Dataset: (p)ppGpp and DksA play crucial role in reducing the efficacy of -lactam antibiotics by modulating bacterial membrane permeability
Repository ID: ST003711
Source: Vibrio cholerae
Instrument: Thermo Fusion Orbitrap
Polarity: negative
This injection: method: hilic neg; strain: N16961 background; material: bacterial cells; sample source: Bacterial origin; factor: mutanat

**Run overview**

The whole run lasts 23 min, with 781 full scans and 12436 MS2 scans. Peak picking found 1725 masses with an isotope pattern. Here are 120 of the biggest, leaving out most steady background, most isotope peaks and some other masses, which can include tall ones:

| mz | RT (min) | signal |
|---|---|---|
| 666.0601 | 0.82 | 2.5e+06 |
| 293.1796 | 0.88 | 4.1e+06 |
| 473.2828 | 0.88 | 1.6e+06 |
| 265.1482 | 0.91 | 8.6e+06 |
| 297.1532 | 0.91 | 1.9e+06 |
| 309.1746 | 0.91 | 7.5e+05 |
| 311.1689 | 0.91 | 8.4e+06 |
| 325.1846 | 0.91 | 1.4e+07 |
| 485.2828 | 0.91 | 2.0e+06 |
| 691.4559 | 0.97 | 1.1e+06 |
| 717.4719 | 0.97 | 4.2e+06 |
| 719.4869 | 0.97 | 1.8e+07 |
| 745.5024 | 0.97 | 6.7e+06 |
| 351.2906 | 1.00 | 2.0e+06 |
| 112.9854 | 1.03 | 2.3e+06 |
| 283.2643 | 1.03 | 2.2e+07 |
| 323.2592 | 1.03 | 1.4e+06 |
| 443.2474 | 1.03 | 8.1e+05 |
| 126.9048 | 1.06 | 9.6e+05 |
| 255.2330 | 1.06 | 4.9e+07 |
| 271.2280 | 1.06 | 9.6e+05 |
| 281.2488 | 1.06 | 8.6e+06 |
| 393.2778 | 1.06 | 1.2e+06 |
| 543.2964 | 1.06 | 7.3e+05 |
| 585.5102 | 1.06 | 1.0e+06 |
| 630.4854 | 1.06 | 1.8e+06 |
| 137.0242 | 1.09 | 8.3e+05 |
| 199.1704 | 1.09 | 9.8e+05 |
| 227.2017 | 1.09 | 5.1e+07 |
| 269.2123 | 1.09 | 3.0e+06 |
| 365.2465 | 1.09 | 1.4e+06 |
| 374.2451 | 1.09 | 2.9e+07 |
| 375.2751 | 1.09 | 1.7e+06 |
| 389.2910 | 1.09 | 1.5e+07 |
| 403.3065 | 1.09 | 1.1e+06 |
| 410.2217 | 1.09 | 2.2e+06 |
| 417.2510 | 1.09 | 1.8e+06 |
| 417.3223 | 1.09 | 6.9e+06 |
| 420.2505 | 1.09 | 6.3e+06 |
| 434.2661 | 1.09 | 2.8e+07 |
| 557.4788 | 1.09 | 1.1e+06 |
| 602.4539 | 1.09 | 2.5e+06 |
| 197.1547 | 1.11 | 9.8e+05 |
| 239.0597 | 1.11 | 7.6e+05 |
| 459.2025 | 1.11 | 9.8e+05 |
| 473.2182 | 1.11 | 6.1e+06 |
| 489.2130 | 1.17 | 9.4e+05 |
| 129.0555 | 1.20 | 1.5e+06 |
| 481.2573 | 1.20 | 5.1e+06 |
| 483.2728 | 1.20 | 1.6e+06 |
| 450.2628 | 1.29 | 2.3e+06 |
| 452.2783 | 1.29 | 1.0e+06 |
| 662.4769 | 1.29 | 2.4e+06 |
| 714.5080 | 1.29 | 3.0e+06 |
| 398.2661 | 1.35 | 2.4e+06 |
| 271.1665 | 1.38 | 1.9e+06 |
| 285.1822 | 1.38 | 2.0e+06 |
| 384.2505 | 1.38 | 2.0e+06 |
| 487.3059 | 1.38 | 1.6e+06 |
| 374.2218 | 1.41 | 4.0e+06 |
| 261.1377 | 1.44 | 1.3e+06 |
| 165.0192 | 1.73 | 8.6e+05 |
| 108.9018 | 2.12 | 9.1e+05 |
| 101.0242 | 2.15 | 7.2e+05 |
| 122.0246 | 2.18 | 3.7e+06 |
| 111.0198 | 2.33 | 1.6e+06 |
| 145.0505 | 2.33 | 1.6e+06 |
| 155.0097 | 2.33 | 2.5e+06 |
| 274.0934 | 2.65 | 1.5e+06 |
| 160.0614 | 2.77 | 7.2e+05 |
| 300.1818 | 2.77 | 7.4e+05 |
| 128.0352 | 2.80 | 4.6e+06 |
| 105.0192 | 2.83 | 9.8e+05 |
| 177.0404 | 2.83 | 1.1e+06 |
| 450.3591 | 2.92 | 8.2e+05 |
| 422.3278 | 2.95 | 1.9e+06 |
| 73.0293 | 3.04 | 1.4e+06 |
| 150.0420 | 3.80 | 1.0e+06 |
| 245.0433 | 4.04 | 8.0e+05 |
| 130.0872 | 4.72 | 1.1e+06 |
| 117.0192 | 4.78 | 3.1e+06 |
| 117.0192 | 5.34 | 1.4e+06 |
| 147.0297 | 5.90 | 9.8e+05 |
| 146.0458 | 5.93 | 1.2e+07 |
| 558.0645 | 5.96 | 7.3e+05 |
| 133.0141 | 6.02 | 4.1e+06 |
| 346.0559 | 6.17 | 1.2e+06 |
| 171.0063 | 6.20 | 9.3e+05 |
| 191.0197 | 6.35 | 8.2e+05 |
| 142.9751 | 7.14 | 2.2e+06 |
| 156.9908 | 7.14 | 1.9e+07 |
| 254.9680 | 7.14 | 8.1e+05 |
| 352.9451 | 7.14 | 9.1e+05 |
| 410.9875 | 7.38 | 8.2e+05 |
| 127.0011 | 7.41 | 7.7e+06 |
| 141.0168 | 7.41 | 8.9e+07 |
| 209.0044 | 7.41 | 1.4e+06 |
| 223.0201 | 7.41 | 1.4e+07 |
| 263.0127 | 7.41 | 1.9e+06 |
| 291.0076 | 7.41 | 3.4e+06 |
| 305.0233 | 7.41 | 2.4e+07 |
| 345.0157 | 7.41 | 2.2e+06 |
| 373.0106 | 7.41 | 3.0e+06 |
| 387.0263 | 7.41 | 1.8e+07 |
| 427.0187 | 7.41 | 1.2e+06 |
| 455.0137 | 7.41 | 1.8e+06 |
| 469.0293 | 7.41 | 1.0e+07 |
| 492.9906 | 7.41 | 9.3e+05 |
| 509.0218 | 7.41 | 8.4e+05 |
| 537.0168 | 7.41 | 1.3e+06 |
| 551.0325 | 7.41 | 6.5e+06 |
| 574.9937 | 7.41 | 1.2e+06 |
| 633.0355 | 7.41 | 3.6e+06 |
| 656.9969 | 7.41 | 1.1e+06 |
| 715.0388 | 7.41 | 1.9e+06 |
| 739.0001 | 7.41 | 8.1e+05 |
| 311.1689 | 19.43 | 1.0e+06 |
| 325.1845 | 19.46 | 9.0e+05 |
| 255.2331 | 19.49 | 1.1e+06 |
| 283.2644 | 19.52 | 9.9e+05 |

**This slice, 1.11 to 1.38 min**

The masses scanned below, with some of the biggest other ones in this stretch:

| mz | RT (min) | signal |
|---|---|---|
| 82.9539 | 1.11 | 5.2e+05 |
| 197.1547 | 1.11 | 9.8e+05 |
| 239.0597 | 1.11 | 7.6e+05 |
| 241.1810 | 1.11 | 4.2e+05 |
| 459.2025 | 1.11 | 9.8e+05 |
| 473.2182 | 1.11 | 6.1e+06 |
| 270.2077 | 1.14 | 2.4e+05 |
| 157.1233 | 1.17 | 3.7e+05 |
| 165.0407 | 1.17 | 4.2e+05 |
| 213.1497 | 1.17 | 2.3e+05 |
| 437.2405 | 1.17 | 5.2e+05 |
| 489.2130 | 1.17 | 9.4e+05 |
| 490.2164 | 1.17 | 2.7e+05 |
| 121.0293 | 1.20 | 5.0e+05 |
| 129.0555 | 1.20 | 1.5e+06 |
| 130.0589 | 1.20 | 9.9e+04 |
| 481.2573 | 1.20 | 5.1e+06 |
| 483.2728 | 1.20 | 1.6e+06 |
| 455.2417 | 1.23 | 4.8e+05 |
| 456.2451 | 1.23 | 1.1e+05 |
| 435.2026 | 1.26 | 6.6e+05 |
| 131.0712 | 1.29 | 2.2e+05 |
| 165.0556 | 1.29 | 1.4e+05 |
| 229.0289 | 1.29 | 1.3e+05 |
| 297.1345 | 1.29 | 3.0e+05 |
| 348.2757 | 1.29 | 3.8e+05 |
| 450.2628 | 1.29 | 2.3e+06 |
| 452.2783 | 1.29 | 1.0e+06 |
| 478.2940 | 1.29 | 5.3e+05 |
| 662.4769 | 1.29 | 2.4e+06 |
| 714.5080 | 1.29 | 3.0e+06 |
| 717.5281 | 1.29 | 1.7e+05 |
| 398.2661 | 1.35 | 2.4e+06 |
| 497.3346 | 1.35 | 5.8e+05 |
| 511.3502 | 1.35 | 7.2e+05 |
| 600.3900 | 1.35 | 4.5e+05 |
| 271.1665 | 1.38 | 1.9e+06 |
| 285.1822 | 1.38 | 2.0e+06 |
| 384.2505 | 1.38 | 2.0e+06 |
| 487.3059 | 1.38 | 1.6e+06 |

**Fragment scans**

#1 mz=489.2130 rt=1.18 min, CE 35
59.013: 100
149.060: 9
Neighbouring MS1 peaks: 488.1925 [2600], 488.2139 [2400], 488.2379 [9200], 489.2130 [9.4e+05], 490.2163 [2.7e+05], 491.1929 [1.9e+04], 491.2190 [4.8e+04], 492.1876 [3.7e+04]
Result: Tentative composition C26H33O9-. Estimated probability 0.79.
Peaks: m/z 59.013 C2H3O2-; m/z 149.060 C9H9O2-

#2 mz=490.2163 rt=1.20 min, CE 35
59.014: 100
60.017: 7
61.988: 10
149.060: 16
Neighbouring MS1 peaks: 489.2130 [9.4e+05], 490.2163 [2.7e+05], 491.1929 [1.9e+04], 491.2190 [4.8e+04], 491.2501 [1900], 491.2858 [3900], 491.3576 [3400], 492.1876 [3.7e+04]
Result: Tentative composition C26H33O9-. The selected precursor is its M+1 isotope peak. Estimated probability 0.77.

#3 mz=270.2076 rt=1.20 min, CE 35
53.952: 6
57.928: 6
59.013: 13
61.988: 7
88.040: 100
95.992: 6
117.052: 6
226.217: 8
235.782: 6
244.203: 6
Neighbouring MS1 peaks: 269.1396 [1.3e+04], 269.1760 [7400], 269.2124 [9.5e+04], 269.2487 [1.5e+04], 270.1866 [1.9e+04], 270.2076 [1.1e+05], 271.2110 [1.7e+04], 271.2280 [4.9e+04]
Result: Ion C15H28NO3-, likely [M-H]- of C15H29NO3; structure open. Estimated probability 0.78.
Peaks: m/z 59.013 C2H3O2-; m/z 88.040 C3H6NO2- loss of C12H22O; m/z 226.217 C14H28NO- loss of CO2
Structure candidates for C15H29NO3 [M-H]-, most likely first: 2-(dodecanoylamino)propanoic acid, CCCCCCCCCCCC(=O)NC(C)C(=O)O: 0.10; N-Dodecanoyl-N-methylglycine, CCCCCCCCCCCC(=O)N(C)CC(=O)O: 0.10; something else: 0.80

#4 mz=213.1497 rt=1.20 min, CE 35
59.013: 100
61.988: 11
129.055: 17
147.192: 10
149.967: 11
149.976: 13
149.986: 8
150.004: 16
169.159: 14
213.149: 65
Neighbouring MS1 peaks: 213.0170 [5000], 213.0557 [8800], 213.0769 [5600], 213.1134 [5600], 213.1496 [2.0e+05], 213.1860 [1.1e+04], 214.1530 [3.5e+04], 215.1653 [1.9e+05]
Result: Composition C12H21O3-; not identified further. A better scan would help confirm this. Estimated probability 0.96.
Peaks: m/z 59.013 C2H3O2- loss of C10H18O; m/z 129.055 C6H9O3- loss of C6H12; m/z 169.159 C11H21O- loss of CO2; m/z 213.149 C12H21O3- (precursor)

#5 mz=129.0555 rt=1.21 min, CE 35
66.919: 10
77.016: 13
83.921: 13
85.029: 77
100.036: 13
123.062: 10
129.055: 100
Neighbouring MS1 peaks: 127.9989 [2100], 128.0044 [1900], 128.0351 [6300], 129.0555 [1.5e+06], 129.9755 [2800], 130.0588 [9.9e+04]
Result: Composition C6H9O3-; not identified further. Estimated probability 0.99.
Peaks: m/z 85.029 C4H5O2- loss of C2H4O; m/z 129.055 C6H9O3- (precursor)

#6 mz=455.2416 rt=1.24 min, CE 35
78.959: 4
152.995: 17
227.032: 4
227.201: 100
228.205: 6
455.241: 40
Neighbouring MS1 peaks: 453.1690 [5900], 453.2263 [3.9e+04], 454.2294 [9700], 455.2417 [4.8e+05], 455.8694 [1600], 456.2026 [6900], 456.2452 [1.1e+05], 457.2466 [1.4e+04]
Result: Fragments are those of a lysophosphatidylglycerol. Mass fits LPG 14:0, C20H41O9P, as [M-H]-.
Peaks: m/z 78.959 O3P-; m/z 152.995 C3H6O5P-; m/z 227.201 C14H27O2-; m/z 455.241 C20H40O9P- (precursor)

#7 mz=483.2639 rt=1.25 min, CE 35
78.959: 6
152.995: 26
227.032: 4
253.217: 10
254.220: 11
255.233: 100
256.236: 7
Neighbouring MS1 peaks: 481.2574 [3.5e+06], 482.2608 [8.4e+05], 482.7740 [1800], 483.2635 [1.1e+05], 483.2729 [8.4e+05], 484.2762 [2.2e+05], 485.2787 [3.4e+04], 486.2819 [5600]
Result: Tentatively the lipid LPG 16:1 (C22H43O9P, [M-H]-). The selected precursor is its M+2 isotope peak. Estimated probability 0.65. The spectrum may be mixed.

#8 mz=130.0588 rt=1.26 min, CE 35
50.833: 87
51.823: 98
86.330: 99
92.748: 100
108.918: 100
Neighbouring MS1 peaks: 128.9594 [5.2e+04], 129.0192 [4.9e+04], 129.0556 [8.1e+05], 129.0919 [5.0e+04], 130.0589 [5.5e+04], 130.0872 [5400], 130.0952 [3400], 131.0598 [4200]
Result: Tentative composition C6H9O3-. The selected precursor is its M+1 isotope peak.

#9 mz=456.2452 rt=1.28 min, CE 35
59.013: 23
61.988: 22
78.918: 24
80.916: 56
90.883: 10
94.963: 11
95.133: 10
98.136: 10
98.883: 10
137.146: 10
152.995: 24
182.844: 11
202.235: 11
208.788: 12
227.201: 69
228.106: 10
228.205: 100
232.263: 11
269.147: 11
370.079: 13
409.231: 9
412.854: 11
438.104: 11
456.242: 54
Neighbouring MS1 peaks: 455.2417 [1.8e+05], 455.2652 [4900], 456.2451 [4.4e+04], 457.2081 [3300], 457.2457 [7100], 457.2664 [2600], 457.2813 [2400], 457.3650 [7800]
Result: Composition C20H40O9P-; not identified further. The selected precursor is its M+1 isotope peak.

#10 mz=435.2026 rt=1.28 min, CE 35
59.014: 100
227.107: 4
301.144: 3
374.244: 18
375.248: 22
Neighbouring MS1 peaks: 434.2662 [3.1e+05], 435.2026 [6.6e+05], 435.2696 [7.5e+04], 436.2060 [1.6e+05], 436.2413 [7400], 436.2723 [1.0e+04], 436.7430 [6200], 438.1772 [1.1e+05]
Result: Composition C23H31O8-; not identified further. Estimated probability 0.91.
Peaks: m/z 59.014 C2H3O2-; m/z 227.107 C15H15O2-

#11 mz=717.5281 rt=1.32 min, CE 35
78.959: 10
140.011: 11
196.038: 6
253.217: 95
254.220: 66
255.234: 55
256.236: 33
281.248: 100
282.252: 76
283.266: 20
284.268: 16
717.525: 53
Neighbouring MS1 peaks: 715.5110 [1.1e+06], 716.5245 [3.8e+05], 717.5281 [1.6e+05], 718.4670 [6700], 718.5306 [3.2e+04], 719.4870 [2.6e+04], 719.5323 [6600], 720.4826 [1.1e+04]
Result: Composition C39H75NO8P-; not identified further. The selected precursor is its M+1 isotope peak.

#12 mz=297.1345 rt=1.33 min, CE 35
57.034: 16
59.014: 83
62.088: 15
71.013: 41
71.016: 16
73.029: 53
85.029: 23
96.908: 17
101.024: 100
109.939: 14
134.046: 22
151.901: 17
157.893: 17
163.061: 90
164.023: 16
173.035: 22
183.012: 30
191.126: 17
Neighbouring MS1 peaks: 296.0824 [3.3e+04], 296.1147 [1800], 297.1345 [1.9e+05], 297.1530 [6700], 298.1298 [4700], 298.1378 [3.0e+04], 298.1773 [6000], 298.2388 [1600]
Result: Ion C15H21O6-, likely [M-H]- of C15H22O6; structure open. Estimated probability 0.71.
Peaks: m/z 57.034 C3H5O-; m/z 59.014 C2H3O2-; m/z 71.013 C3H3O2-; m/z 73.029 C3H5O2-; m/z 85.029 C4H5O2-; m/z 101.024 C4H5O3- loss of C11H16O3; m/z 163.061 C6H11O5- loss of C9H10O
Structure candidates for C15H22O6 [M-H]-, most likely first: 2-[2-(4-methoxyphenyl)ethoxy]-6-methyloxane-3,4,5-triol, COc1ccc(CCOC2OC(C)C(O)C(O)C2O)cc1: 0.24; something else: 0.76

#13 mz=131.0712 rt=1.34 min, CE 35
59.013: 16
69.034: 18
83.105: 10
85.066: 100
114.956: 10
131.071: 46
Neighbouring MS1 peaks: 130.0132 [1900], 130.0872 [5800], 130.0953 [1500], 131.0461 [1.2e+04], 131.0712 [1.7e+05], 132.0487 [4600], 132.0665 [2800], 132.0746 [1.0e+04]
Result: Composition C6H11O3-; not identified further. Estimated probability 1.00.
Peaks: m/z 59.013 C2H3O2- loss of C4H8O; m/z 69.034 C4H5O- loss of C2H6O2; m/z 85.066 C5H9O- loss of CH2O2; m/z 131.071 C6H11O3- (precursor)

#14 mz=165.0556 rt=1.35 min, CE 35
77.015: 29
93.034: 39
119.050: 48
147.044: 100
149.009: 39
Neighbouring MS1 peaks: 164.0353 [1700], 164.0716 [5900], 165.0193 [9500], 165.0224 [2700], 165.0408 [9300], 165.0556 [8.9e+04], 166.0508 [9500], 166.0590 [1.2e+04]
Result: Composition C9H9O3-; not identified further. Estimated probability 1.00.
Peaks: m/z 93.034 C6H5O- loss of C3H4O2; m/z 119.050 C8H7O- loss of CH2O2; m/z 147.044 C9H7O2- loss of H2O

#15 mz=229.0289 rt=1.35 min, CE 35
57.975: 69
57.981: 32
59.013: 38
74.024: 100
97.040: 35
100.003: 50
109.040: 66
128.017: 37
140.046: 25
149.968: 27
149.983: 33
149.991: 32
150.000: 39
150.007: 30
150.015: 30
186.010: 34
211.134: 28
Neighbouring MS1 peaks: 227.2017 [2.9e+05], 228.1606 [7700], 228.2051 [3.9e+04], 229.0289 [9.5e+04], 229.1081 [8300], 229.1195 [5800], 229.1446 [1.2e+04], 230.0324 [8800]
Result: Tentative composition C8H9N2O4S-. Estimated probability 0.77.
Peaks: m/z 57.975 CNS- loss of C7H9NO4; m/z 59.013 C2H3O2- loss of C6H6N2O2S; m/z 74.024 C2H4NO2- loss of C6H5NO2S; m/z 97.040 C4H5N2O- loss of C4H4O3S; m/z 100.003 C3H2NO3- loss of C5H7NOS; m/z 109.040 C5H5N2O- loss of C3H4O3S; m/z 128.017 C5H6NOS- loss of C3H3NO3; m/z 186.010 C6H6N2O3S-•

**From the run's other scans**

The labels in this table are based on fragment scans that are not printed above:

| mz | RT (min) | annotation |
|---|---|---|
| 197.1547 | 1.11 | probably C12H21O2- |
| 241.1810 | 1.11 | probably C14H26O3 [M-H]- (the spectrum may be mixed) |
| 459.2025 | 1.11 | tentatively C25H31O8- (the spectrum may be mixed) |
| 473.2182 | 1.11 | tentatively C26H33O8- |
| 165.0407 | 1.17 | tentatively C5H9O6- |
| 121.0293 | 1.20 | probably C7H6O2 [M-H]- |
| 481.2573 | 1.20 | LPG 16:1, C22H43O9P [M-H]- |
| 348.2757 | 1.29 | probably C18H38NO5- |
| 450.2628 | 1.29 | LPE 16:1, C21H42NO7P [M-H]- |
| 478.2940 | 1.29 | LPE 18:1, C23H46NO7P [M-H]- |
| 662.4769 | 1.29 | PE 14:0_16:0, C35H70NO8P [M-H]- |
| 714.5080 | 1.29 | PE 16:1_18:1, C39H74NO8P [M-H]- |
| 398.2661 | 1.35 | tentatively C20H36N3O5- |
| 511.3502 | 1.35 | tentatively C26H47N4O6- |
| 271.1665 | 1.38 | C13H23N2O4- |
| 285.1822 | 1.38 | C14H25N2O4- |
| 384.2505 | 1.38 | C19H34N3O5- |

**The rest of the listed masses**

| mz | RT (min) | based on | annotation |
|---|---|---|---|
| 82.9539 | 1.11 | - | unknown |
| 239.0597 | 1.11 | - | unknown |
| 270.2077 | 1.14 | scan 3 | probably C15H29NO3 [M-H]- |
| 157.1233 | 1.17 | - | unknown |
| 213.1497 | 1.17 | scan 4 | probably C12H21O3- |
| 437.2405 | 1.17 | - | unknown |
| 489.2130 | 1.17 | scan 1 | tentatively C26H33O9- |
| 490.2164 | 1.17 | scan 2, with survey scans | probably an isotope peak of 489.2130 |
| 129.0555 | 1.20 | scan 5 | C6H9O3- |
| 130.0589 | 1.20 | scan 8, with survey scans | probably an isotope peak of 129.0555 |
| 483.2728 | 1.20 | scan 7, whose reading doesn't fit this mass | unknown |
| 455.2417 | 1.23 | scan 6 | LPG 14:0, C20H41O9P [M-H]- |
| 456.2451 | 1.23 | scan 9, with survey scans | probably an isotope peak of 455.2417 |
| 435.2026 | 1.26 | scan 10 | C23H31O8- |
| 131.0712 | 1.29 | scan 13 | C6H11O3- |
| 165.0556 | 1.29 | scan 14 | C9H9O3- |
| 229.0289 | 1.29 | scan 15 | tentatively C8H9N2O4S- |
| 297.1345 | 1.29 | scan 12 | probably C15H22O6 [M-H]- |
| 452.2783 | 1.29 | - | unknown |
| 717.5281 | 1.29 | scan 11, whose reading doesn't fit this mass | unknown |
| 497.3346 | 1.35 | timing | probably [M+HCOO]- of the molecule that gives 511.3502 (tentatively C24H44N4O4) |
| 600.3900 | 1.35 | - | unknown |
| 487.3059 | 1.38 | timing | probably [M+Cl]- of the molecule that gives 511.3502 (tentatively C24H44N4O4) |

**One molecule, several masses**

- At 1.35 min, 3 masses probably come from one molecule, C24H44N4O4: 511.3502 [M+CH3COO]-, 497.3346 [M+HCOO]- and 487.3059 [M+Cl]-.